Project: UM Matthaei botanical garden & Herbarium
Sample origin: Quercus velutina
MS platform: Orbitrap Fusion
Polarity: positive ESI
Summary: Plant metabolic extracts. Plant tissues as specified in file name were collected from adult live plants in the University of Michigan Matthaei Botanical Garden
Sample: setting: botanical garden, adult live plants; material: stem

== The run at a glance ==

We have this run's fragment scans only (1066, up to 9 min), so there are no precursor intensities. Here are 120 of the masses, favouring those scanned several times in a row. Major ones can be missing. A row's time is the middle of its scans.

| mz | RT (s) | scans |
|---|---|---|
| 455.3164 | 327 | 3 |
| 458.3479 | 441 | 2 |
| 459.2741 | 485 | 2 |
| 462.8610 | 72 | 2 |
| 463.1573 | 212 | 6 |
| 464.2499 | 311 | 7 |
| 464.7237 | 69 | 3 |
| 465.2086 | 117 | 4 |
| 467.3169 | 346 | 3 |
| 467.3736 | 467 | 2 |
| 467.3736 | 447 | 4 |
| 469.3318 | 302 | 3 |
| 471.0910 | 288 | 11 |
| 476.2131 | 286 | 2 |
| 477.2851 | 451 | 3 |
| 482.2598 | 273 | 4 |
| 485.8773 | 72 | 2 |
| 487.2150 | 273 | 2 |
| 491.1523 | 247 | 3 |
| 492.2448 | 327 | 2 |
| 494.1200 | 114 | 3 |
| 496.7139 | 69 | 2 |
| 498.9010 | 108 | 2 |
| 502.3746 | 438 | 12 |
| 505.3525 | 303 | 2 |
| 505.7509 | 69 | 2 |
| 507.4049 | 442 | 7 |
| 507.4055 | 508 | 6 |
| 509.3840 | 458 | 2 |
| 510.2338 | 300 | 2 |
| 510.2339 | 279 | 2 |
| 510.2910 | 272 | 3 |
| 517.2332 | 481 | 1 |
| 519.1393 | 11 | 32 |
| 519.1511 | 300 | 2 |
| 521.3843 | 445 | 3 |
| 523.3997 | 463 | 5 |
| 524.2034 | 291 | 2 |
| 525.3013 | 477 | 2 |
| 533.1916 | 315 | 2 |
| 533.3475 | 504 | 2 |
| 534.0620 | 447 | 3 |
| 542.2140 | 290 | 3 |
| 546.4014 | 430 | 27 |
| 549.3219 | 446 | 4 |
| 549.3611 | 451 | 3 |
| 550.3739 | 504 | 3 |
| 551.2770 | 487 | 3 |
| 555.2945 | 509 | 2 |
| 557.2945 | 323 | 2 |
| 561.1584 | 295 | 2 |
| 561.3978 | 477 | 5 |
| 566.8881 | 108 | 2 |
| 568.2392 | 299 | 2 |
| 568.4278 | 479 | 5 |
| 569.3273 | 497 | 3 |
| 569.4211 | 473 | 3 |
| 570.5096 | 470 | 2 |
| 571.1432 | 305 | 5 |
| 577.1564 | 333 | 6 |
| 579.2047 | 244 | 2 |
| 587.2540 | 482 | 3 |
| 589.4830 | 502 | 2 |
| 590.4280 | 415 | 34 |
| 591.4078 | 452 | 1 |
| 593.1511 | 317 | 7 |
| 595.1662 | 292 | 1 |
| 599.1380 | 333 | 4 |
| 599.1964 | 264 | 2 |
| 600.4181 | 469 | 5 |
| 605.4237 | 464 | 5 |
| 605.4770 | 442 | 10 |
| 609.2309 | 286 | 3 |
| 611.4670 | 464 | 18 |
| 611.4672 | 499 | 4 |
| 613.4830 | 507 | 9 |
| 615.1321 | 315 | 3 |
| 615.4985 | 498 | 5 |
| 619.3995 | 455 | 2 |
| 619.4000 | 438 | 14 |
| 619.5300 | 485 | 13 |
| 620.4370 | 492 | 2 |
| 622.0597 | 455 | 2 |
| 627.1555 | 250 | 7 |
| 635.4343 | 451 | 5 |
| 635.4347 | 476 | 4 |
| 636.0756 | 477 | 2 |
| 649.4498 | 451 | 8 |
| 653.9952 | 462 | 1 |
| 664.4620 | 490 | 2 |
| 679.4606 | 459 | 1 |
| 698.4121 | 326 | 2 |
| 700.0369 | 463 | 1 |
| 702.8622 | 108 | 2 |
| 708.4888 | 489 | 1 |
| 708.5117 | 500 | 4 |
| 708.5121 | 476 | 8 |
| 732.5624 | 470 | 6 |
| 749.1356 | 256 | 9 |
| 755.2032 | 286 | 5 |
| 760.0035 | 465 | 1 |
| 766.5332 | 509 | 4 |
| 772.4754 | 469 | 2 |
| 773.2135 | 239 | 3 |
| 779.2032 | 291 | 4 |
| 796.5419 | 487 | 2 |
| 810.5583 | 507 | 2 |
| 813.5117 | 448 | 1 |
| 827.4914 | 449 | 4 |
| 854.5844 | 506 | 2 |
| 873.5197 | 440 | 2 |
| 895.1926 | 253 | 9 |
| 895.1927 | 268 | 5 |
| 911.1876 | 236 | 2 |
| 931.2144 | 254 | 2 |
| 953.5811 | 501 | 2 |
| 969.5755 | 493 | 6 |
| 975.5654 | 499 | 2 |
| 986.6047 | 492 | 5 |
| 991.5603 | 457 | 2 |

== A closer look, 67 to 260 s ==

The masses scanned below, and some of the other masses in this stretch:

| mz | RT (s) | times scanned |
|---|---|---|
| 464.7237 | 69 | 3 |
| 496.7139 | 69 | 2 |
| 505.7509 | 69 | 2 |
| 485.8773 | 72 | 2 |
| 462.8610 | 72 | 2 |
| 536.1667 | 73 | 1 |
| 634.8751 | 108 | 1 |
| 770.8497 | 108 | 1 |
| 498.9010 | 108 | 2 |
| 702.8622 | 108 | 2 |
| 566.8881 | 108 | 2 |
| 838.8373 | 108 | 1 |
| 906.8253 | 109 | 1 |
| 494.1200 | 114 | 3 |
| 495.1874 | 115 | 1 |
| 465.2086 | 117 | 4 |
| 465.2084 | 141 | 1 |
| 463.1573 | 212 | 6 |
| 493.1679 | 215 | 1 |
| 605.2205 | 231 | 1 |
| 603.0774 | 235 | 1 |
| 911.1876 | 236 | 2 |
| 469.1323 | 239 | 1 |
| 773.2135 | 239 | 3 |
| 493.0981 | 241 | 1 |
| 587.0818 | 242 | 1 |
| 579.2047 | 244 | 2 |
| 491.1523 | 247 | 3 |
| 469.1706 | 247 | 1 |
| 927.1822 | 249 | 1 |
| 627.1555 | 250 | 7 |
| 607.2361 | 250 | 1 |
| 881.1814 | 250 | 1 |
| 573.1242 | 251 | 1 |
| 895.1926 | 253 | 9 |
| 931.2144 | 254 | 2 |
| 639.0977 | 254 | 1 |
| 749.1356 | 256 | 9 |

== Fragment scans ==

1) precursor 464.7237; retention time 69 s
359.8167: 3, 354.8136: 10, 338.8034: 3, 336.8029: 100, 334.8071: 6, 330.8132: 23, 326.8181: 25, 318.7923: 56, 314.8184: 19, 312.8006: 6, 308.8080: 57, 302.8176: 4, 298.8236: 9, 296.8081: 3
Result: Reads as inorganic or metal-containing ion. Confidence 0.80.

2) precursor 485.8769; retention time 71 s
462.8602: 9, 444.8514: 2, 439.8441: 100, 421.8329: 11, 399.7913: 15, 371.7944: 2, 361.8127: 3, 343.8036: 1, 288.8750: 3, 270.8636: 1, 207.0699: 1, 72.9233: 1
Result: Reads as inorganic or metal-containing ion. Confidence 0.80.

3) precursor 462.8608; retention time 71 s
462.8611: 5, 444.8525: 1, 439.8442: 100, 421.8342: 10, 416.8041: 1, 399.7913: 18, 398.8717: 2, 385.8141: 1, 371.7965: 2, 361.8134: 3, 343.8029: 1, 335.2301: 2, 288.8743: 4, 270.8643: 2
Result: Reads as inorganic or metal-containing ion. Confidence 0.80.

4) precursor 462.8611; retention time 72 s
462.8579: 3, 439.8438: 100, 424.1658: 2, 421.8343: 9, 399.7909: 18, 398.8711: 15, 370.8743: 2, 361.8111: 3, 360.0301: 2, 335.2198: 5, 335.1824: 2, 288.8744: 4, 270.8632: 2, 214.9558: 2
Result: Reads as inorganic or metal-containing ion. Confidence 0.80.

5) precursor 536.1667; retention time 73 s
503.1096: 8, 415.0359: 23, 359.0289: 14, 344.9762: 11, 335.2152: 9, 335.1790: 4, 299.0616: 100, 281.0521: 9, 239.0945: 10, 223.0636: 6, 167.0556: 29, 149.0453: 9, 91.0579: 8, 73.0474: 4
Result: Reads as siloxane background ion. Confidence 0.95.

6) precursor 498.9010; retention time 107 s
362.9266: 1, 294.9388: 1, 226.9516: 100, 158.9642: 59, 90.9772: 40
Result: Reads as salt cluster ion. Confidence 0.96.

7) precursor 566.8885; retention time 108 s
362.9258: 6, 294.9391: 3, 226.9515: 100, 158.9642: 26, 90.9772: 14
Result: Reads as salt cluster ion. Confidence 0.80.

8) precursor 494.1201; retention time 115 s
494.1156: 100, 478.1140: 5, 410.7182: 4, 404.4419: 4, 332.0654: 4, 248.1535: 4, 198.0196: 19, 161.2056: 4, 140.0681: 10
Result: Candidate ion formulas, none certain: C27H21NNaO7+ 0.16.

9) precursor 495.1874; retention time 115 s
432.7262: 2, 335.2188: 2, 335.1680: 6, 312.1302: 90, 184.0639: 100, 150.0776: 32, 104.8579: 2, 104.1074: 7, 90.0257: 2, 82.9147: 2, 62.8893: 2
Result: Fragments with one fitting formula: 150.0776 C6H8N5+, 104.1074 C5H14NO+.

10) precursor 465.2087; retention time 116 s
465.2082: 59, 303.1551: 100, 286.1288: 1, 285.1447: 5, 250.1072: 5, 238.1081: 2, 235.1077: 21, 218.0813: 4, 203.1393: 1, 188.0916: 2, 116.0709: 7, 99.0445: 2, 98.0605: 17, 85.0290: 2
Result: Tentatively COC1=C(NC(CCC(N)=O)COC2OC(CO)C(O)C(O)C2O)CC(O)(CO)CC1=O or a related isomer (C19H32N2O11, [M+H]+). Confidence 0.51.
Candidates for C19H32N2O11 [M+H]+, with the chance of each:
- 0.38 COC1=C(NC(CCC(N)=O)COC2OC(CO)C(O)C(O)C2O)CC(O)(CO)CC1=O
- 0.18 COC1=C(NC(CCC(N)=O)COC2C(CO)OC(O)C(O)C2O)CC(O)(CO)CC1=O
- 0.03 COC1=C(NC(CO)CCC(N)=O)CC(CO)(OC2C(CO)OC(O)C(O)C2O)CC1=O
- 0.41 not listed
Peak formulas, by exact mass:
- m/z 465.2082 C19H33N2O11+ (precursor)
- m/z 303.1551 C13H23N2O6+
- m/z 285.1447 C13H21N2O5+
- m/z 250.1072 C13H16NO4+
- m/z 235.1077 C12H15N2O3+
- m/z 116.0709 C5H10NO2+
- m/z 98.0605 C5H8NO+

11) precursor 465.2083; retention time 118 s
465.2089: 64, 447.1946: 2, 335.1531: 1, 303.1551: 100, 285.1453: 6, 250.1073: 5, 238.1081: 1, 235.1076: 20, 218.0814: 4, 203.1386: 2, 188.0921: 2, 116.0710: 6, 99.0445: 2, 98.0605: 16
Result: Tentatively COC1=C(NC(CCC(N)=O)COC2OC(CO)C(O)C(O)C2O)CC(O)(CO)CC1=O or a related isomer (C19H32N2O11, [M+H]+). Confidence 0.51.
Candidates for C19H32N2O11 [M+H]+, with the chance of each:
- 0.38 COC1=C(NC(CCC(N)=O)COC2OC(CO)C(O)C(O)C2O)CC(O)(CO)CC1=O
- 0.18 COC1=C(NC(CCC(N)=O)COC2C(CO)OC(O)C(O)C2O)CC(O)(CO)CC1=O
- 0.03 COC1=C(NC(CO)CCC(N)=O)CC(CO)(OC2C(CO)OC(O)C(O)C2O)CC1=O
- 0.41 not listed
Peak formulas, by exact mass:
- m/z 465.2089 C19H33N2O11+ (precursor)
- m/z 303.1551 C13H23N2O6+
- m/z 285.1453 C13H21N2O5+
- m/z 250.1073 C13H16NO4+
- m/z 235.1076 C12H15N2O3+
- m/z 116.0710 C5H10NO2+
- m/z 98.0605 C5H8NO+

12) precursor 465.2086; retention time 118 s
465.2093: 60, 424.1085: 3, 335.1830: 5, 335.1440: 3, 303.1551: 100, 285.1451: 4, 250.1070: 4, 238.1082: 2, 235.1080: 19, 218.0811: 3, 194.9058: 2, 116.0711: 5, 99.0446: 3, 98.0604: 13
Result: Tentatively COC1=C(NC(CCC(N)=O)COC2OC(CO)C(O)C(O)C2O)CC(O)(CO)CC1=O or a related isomer (C19H32N2O11, [M+H]+). Confidence 0.51.
Candidates for C19H32N2O11 [M+H]+, with the chance of each:
- 0.38 COC1=C(NC(CCC(N)=O)COC2OC(CO)C(O)C(O)C2O)CC(O)(CO)CC1=O
- 0.18 COC1=C(NC(CCC(N)=O)COC2C(CO)OC(O)C(O)C2O)CC(O)(CO)CC1=O
- 0.03 COC1=C(NC(CO)CCC(N)=O)CC(CO)(OC2C(CO)OC(O)C(O)C2O)CC1=O
- 0.41 not listed
Peak formulas, by exact mass:
- m/z 465.2093 C19H33N2O11+ (precursor)
- m/z 335.1830 C14H27N2O7+
- m/z 303.1551 C13H23N2O6+
- m/z 285.1451 C13H21N2O5+
- m/z 250.1070 C13H16NO4+
- m/z 235.1080 C12H15N2O3+
- m/z 116.0711 C5H10NO2+
- m/z 98.0604 C5H8NO+

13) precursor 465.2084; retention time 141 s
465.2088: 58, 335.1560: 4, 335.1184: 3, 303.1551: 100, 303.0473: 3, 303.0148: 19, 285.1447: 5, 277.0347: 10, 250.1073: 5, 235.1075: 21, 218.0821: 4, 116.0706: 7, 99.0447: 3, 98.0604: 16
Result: Tentatively COC1=C(NC(CCC(N)=O)COC2OC(CO)C(O)C(O)C2O)CC(O)(CO)CC1=O or a related isomer (C19H32N2O11, [M+H]+). Confidence 0.51.
Candidates for C19H32N2O11 [M+H]+, with the chance of each:
- 0.38 COC1=C(NC(CCC(N)=O)COC2OC(CO)C(O)C(O)C2O)CC(O)(CO)CC1=O
- 0.18 COC1=C(NC(CCC(N)=O)COC2C(CO)OC(O)C(O)C2O)CC(O)(CO)CC1=O
- 0.03 COC1=C(NC(CO)CCC(N)=O)CC(CO)(OC2C(CO)OC(O)C(O)C2O)CC1=O
- 0.41 not listed
Peak formulas, by exact mass:
- m/z 465.2088 C19H33N2O11+ (precursor)
- m/z 303.1551 C13H23N2O6+
- m/z 285.1447 C13H21N2O5+
- m/z 250.1073 C13H16NO4+
- m/z 235.1075 C12H15N2O3+
- m/z 218.0821 C12H12NO3+
- m/z 116.0706 C5H10NO2+
- m/z 98.0604 C5H8NO+

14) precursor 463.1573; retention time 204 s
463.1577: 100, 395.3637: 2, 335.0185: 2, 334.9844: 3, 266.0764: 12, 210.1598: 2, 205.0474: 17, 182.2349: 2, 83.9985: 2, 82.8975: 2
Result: Tentatively COc1cc(C(O)C(CO)Oc2c(OC)cc(C(O)C(O)CO)cc2OC)ccc1O or a related isomer (C21H28O10, [M+Na]+). Confidence 0.51.
Candidates for C21H28O10 [M+Na]+, with the chance of each:
- 0.29 COc1cc(C(O)C(CO)Oc2c(OC)cc(C(O)C(O)CO)cc2OC)ccc1O
- 0.71 not listed
Peak formulas, by exact mass:
- m/z 463.1577 C21H28NaO10+ (precursor)
- m/z 266.0764 C11H15NaO6+•
- m/z 205.0474 C9H10NaO4+

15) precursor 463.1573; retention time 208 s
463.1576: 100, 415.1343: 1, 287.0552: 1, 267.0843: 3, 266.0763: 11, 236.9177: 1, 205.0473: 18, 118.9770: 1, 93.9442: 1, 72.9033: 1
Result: Tentatively COc1cc(C(O)C(CO)Oc2c(OC)cc(C(O)C(O)CO)cc2OC)ccc1O (C21H28O10, [M+Na]+). Confidence 0.60.
Candidates for C21H28O10 [M+Na]+, with the chance of each:
- 0.60 COc1cc(C(O)C(CO)Oc2c(OC)cc(C(O)C(O)CO)cc2OC)ccc1O
- 0.40 not listed
Peak formulas, by exact mass:
- m/z 463.1576 C21H28NaO10+ (precursor)
- m/z 267.0843 C11H16NaO6+
- m/z 266.0763 C11H15NaO6+•
- m/z 205.0473 C9H10NaO4+

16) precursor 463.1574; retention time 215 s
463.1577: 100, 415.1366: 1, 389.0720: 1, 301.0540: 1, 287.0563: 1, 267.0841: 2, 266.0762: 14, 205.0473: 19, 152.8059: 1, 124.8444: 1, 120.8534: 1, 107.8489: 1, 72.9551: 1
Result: Tentatively COc1cc(C(O)C(CO)Oc2c(OC)cc(C(O)C(O)CO)cc2OC)ccc1O (C21H28O10, [M+Na]+). Confidence 0.60.
Candidates for C21H28O10 [M+Na]+, with the chance of each:
- 0.60 COc1cc(C(O)C(CO)Oc2c(OC)cc(C(O)C(O)CO)cc2OC)ccc1O
- 0.40 not listed
Peak formulas, by exact mass:
- m/z 463.1577 C21H28NaO10+ (precursor)
- m/z 415.1366 C20H24NaO8+
- m/z 301.0540 C10H14NaO9+
- m/z 267.0841 C11H16NaO6+
- m/z 266.0762 C11H15NaO6+•
- m/z 205.0473 C9H10NaO4+

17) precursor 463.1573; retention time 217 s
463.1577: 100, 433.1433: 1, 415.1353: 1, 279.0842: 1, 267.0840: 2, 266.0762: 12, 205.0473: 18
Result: Tentatively COc1cc(C(O)C(CO)Oc2c(OC)cc(C(O)C(O)CO)cc2OC)ccc1O (C21H28O10, [M+Na]+). Confidence 0.61.
Candidates for C21H28O10 [M+Na]+, with the chance of each:
- 0.61 COc1cc(C(O)C(CO)Oc2c(OC)cc(C(O)C(O)CO)cc2OC)ccc1O
- 0.39 not listed
Peak formulas, by exact mass:
- m/z 463.1577 C21H28NaO10+ (precursor)
- m/z 415.1353 C20H24NaO8+
- m/z 267.0840 C11H16NaO6+
- m/z 266.0762 C11H15NaO6+•
- m/z 205.0473 C9H10NaO4+

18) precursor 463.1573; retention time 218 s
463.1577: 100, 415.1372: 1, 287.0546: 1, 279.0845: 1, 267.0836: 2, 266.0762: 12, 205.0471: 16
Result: Tentatively COc1cc(C(O)C(CO)Oc2c(OC)cc(C(O)C(O)CO)cc2OC)ccc1O (C21H28O10, [M+Na]+). Confidence 0.61.
Candidates for C21H28O10 [M+Na]+, with the chance of each:
- 0.61 COc1cc(C(O)C(CO)Oc2c(OC)cc(C(O)C(O)CO)cc2OC)ccc1O
- 0.39 not listed
Peak formulas, by exact mass:
- m/z 463.1577 C21H28NaO10+ (precursor)
- m/z 415.1372 C20H24NaO8+
- m/z 279.0845 C12H16NaO6+
- m/z 267.0836 C11H16NaO6+
- m/z 266.0762 C11H15NaO6+•
- m/z 205.0471 C9H10NaO4+

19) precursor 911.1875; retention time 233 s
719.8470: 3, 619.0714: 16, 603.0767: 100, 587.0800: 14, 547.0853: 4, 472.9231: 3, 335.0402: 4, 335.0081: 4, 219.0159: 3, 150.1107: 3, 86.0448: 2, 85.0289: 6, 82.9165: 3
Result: Ion C42H39O23+, likely [M+H]+ of C42H38O23; structure open. Confidence 0.72.
Candidates for C42H38O23 [M+H]+, with the chance of each:
- 0.05 CC1OC(Oc2c(-c3cc(O)c(O)c(O)c3)oc3cc(Oc4cc(O)c5c(=O)c(OC6OC(C)C(O)C(O)C6O)c(-c6cc(O)c(O)c(O)c6)oc5c4)cc(O)c3c2=O)C(O)C(O)C1O
- 0.03 O=c1c(OC2OC(CO)C(O)C(O)C2O)c(-c2ccc(O)c(Oc3cc(-c4oc5cc(O)cc(O)c5c(=O)c4OC4OC(CO)C(O)C(O)C4O)ccc3O)c2)oc2cc(O)cc(O)c12
- 0.03 CC1OC(OCC2OC(Oc3c(-c4ccc(O)c(O)c4)oc4c(C56OC5(c5ccc(O)c(O)c5)Oc5cc(O)cc(O)c5C6=O)c(O)cc(O)c4c3=O)C(O)C(O)C2O)C(O)C(O)C1O (in silico)
- 0.89 not listed
Peak formulas, by exact mass:
- m/z 619.0714 C30H19O15+
- m/z 603.0767 C30H19O14+
- m/z 587.0800 C30H19O13+
- m/z 85.0289 C4H5O2+

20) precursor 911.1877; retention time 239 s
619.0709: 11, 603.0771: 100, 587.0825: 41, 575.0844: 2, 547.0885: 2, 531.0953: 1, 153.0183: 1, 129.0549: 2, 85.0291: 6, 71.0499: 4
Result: Ion C42H39O23+, likely [M+H]+ of C42H38O23; structure open. Confidence 0.73. Class: Flavonoids.
Candidates for C42H38O23 [M+H]+, with the chance of each:
- 0.05 CC1OC(Oc2c(-c3cc(O)c(O)c(O)c3)oc3cc(Oc4cc(O)c5c(=O)c(OC6OC(C)C(O)C(O)C6O)c(-c6cc(O)c(O)c(O)c6)oc5c4)cc(O)c3c2=O)C(O)C(O)C1O
- 0.03 O=c1c(OC2OC(CO)C(O)C(O)C2O)c(-c2ccc(O)c(Oc3cc(-c4oc5cc(O)cc(O)c5c(=O)c4OC4OC(CO)C(O)C(O)C4O)ccc3O)c2)oc2cc(O)cc(O)c12
- 0.03 CC1OC(OCC2OC(Oc3c(-c4ccc(O)c(O)c4)oc4c(C56OC5(c5ccc(O)c(O)c5)Oc5cc(O)cc(O)c5C6=O)c(O)cc(O)c4c3=O)C(O)C(O)C2O)C(O)C(O)C1O (in silico)
- 0.89 not listed
Peak formulas, by exact mass:
- m/z 619.0709 C30H19O15+
- m/z 603.0771 C30H19O14+
- m/z 587.0825 C30H19O13+
- m/z 85.0291 C4H5O2+
- m/z 71.0499 C4H7O+

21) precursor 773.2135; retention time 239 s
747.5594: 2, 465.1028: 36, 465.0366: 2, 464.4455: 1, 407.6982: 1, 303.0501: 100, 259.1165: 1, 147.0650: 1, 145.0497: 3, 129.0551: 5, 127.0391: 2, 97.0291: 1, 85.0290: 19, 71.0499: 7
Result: Ion C33H41O21+, likely [M+H]+ of C33H40O21; structure open. Confidence 1.00. Class: Flavonoids.
Candidates for C33H40O21 [M+H]+, with the chance of each:
- 0.08 CC1OC(OC2C(Oc3c(-c4ccc(O)c(O)c4)oc4cc(OC5OC(CO)C(O)C(O)C5O)cc(O)c4c3=O)OC(CO)C(O)C2O)C(O)C(O)C1O
- 0.04 CC1OC(OCC2OC(Oc3c(-c4ccc(O)cc4)oc4cc(O)c(OC5OC(CO)C(O)C(O)C5O)c(O)c4c3=O)C(O)C(O)C2O)C(O)C(O)C1O
- 0.03 CC1OC(OCC2OC(Oc3cc(O)c4c(=O)c(OC5OC(CO)C(O)C(O)C5O)c(-c5ccc(O)c(O)c5)oc4c3)C(O)C(O)C2O)C(O)C(O)C1O
- 0.85 not listed
Peak formulas, by exact mass:
- m/z 465.1028 C21H21O12+
- m/z 303.0501 C15H11O7+
- m/z 129.0551 C6H9O3+
- m/z 85.0290 C4H5O2+
- m/z 71.0499 C4H7O+

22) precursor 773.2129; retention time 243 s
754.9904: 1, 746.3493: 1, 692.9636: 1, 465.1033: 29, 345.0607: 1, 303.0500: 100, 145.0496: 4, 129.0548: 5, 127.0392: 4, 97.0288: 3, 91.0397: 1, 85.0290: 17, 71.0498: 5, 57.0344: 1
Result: Ion C33H41O21+, likely [M+H]+ of C33H40O21; structure open. Confidence 0.99. Class: Flavonoids.
Candidates for C33H40O21 [M+H]+, with the chance of each:
- 0.08 CC1OC(OC2C(Oc3c(-c4ccc(O)c(O)c4)oc4cc(OC5OC(CO)C(O)C(O)C5O)cc(O)c4c3=O)OC(CO)C(O)C2O)C(O)C(O)C1O
- 0.04 CC1OC(OCC2OC(Oc3c(-c4ccc(O)cc4)oc4cc(O)c(OC5OC(CO)C(O)C(O)C5O)c(O)c4c3=O)C(O)C(O)C2O)C(O)C(O)C1O
- 0.03 CC1OC(OCC2OC(Oc3cc(O)c4c(=O)c(OC5OC(CO)C(O)C(O)C5O)c(-c5ccc(O)c(O)c5)oc4c3)C(O)C(O)C2O)C(O)C(O)C1O
- 0.85 not listed
Peak formulas, by exact mass:
- m/z 465.1033 C21H21O12+
- m/z 303.0500 C15H11O7+
- m/z 145.0496 C6H9O4+
- m/z 129.0548 C6H9O3+
- m/z 127.0392 C6H7O3+
- m/z 85.0290 C4H5O2+
- m/z 71.0498 C4H7O+

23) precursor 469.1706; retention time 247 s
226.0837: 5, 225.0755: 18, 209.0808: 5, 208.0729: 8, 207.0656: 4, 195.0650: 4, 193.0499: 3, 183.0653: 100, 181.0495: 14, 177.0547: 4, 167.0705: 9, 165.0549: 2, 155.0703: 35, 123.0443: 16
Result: Ion formula C22H29O11+; adduct and structure open. Confidence 0.98.
Peak formulas, by exact mass:
- m/z 225.0755 C11H13O5+
- m/z 209.0808 C11H13O4+
- m/z 195.0650 C10H11O4+
- m/z 183.0653 C9H11O4+
- m/z 181.0495 C9H9O4+
- m/z 177.0547 C10H9O3+
- m/z 167.0705 C9H11O3+
- m/z 155.0703 C8H11O3+
- m/z 123.0443 C7H7O2+

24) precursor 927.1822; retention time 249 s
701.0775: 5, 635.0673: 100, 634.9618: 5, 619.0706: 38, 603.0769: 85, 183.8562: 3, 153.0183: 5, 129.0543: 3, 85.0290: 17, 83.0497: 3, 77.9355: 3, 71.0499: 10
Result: Ion C42H39O24+, likely [M+H]+ of C42H38O24; structure open. Confidence 0.91.
Candidates for C42H38O24 [M+H]+, with the chance of each:
- 0.17 CC1OC(Oc2c(-c3cc(O)c(O)c(O)c3-c3c(-c4oc5cc(O)cc(O)c5c(=O)c4OC4OC(C)C(O)C(O)C4O)cc(O)c(O)c3O)oc3cc(O)cc(O)c3c2=O)C(O)C(O)C1O
- 0.83 not listed
Peak formulas, by exact mass:
- m/z 701.0775 C34H21O17+
- m/z 635.0673 C30H19O16+
- m/z 634.9618 C20H11O24+
- m/z 619.0706 C30H19O15+
- m/z 603.0769 C30H19O14+
- m/z 153.0183 C7H5O4+
- m/z 85.0290 C4H5O2+
- m/z 71.0499 C4H7O+

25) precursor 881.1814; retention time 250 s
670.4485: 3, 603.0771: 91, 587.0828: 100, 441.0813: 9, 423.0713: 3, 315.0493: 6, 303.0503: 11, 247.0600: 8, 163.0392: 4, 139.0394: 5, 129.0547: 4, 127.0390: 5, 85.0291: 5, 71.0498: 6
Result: Fragments with one fitting formula: 139.0394 C7H7O3+, 85.0291 C4H5O2+, 71.0498 C4H7O+.

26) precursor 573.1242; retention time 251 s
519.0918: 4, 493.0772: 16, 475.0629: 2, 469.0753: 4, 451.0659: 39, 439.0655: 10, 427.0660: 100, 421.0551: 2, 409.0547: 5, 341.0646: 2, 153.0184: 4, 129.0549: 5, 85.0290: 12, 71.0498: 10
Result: Ion formula probably C27H25O14+. Confidence 0.59.
Peak formulas, by exact mass:
- m/z 493.0772 C25H17O11+
- m/z 469.0753 C23H17O11+
- m/z 451.0659 C23H15O10+
- m/z 439.0655 C22H15O10+
- m/z 427.0660 C21H15O10+
- m/z 409.0547 C21H13O9+
- m/z 129.0549 C6H9O3+
- m/z 85.0290 C4H5O2+
- m/z 71.0498 C4H7O+

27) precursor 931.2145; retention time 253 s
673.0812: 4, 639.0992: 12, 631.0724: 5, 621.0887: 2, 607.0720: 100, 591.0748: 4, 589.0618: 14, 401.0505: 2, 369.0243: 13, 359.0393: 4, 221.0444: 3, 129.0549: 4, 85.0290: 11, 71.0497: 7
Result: Ion formula probably C40H44NaO24+. Another ion of the same compound would help confirm this. Confidence 0.66.
Peak formulas, by exact mass:
- m/z 631.0724 C29H20NaO15+
- m/z 589.0618 C27H18NaO14+
- m/z 129.0549 C6H9O3+
- m/z 85.0290 C4H5O2+
- m/z 71.0497 C4H7O+

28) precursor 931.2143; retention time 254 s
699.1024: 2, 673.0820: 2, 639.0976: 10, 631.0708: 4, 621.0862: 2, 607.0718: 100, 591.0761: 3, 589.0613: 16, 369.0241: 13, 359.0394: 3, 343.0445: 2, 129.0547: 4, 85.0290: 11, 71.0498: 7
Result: Ion formula probably C40H44NaO24+. Another ion of the same compound would help confirm this. Confidence 0.66.
Peak formulas, by exact mass:
- m/z 589.0613 C27H18NaO14+
- m/z 129.0547 C6H9O3+
- m/z 85.0290 C4H5O2+
- m/z 71.0498 C4H7O+

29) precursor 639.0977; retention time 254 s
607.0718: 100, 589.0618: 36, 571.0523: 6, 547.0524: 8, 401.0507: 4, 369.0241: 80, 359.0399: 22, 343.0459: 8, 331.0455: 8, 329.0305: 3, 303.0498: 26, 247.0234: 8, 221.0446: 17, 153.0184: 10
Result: Ion formula probably C30H23O16+. Confidence 0.76.
Peak formulas, by exact mass:
- m/z 607.0718 C29H19O15+
- m/z 589.0618 C29H17O14+
- m/z 571.0523 C29H15O13+
- m/z 547.0524 C27H15O13+
- m/z 401.0507 C19H13O10+
- m/z 359.0399 C17H11O9+
- m/z 343.0459 C17H11O8+
- m/z 331.0455 C16H11O8+
- m/z 303.0498 C15H11O7+
- m/z 247.0234 C12H7O6+
- m/z 221.0446 C11H9O5+
- m/z 153.0184 C7H5O4+

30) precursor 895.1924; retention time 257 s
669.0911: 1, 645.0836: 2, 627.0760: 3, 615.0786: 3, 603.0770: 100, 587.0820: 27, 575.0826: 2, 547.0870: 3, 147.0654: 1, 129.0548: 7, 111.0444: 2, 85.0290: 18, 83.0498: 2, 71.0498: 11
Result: Ion C42H39O22+, likely [M+H]+ of C42H38O22; structure open. Confidence 0.92. Class: Flavonoids.
Candidates for C42H38O22 [M+H]+, with the chance of each:
- 0.09 CC1OC(Oc2c(-c3ccc(O)c(O)c3-c3c(O)cc(O)c4c(=O)c(OC5OC(C)C(O)C(O)C5O)c(-c5ccc(O)c(O)c5)oc34)oc3cc(O)cc(O)c3c2=O)C(O)C(O)C1O (in silico)
- 0.05 CC1OC(OC2C(Oc3c(-c4ccc(O)c(O)c4)oc4c(C56OC5(c5ccc(O)c(O)c5)Oc5cc(O)cc(O)c5C6=O)c(O)cc(O)c4c3=O)OC(C)C(O)C2O)C(O)C(O)C1O (in silico)
- 0.86 not listed
Peak formulas, by exact mass:
- m/z 603.0770 C30H19O14+
- m/z 587.0820 C30H19O13+
- m/z 129.0548 C6H9O3+
- m/z 85.0290 C4H5O2+
- m/z 71.0498 C4H7O+

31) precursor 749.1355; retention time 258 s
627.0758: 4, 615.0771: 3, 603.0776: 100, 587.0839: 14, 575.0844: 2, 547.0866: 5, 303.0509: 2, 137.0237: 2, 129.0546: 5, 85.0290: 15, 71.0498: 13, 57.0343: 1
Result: Ion C36H29O18+, likely [M+H]+ of C36H28O18; structure open. Confidence 0.94.
Candidates for C36H28O18 [M+H]+, with the chance of each:
- 0.15 CC1OC(Oc2c(-c3ccc(O)c(O)c3)oc3c(C45OC4(c4ccc(O)c(O)c4)Oc4cc(O)cc(O)c4C5=O)c(O)cc(O)c3c2=O)C(O)C(O)C1O (in silico)
- 0.85 not listed
Peak formulas, by exact mass:
- m/z 603.0776 C30H19O14+
- m/z 587.0839 C30H19O13+
- m/z 547.0866 C28H19O12+
- m/z 129.0546 C6H9O3+
- m/z 85.0290 C4H5O2+
- m/z 71.0498 C4H7O+

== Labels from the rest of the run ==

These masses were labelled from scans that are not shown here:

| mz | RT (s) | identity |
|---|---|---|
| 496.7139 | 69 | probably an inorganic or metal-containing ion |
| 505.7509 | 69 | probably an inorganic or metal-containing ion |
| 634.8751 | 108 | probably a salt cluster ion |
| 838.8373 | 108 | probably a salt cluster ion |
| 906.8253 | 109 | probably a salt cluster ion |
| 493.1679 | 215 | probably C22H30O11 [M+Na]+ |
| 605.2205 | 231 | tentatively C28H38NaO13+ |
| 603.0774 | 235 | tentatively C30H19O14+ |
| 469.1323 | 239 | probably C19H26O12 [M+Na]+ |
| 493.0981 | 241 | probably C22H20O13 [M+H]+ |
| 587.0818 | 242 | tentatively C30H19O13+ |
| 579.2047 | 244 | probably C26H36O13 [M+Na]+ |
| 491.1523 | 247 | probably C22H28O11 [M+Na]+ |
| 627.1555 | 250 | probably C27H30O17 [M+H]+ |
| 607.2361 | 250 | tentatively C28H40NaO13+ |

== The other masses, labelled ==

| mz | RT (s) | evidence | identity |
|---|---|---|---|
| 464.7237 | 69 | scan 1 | probably an inorganic or metal-containing ion |
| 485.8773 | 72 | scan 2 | probably an inorganic or metal-containing ion |
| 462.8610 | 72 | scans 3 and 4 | probably an inorganic or metal-containing ion |
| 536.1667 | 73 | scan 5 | probably a siloxane background ion |
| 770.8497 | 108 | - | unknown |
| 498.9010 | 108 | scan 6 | probably a salt cluster ion |
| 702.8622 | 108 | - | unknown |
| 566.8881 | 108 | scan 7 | probably a salt cluster ion |
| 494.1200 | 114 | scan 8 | unknown |
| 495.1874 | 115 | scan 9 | unknown |
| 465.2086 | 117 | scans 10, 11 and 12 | tentatively COC1=C(NC(CCC(N)=O)COC2OC(CO)C(O)C(O)C2O)CC(O)(CO)CC1=O or an isomer, C19H32N2O11 [M+H]+ |
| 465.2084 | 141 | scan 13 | tentatively COC1=C(NC(CCC(N)=O)COC2OC(CO)C(O)C(O)C2O)CC(O)(CO)CC1=O or an isomer, C19H32N2O11 [M+H]+ |
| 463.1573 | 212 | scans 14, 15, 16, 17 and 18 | tentatively COc1cc(C(O)C(CO)Oc2c(OC)cc(C(O)C(O)CO)cc2OC)ccc1O or an isomer, C21H28O10 [M+Na]+ |
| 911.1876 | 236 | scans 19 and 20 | probably C42H38O23 [M+H]+ |
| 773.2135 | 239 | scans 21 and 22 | probably C33H40O21 [M+H]+ |
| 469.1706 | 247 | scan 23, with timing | probably [M+H]+ of the molecule that gives 491.1523 (C22H28O11) |
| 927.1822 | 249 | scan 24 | probably C42H38O24 [M+H]+ |
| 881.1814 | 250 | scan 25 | unknown |
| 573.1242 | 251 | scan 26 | tentatively C27H25O14+ |
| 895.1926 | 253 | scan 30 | probably C42H38O22 [M+H]+ |
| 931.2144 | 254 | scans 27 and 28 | tentatively C40H44NaO24+ |
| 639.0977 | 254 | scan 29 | tentatively C30H23O16+ |
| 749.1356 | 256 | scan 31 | probably C36H28O18 [M+H]+ |

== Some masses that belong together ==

- At 247 s, 2 masses probably come from one molecule, C22H28O11: 491.1523 [M+Na]+ and 469.1706 [M+H]+.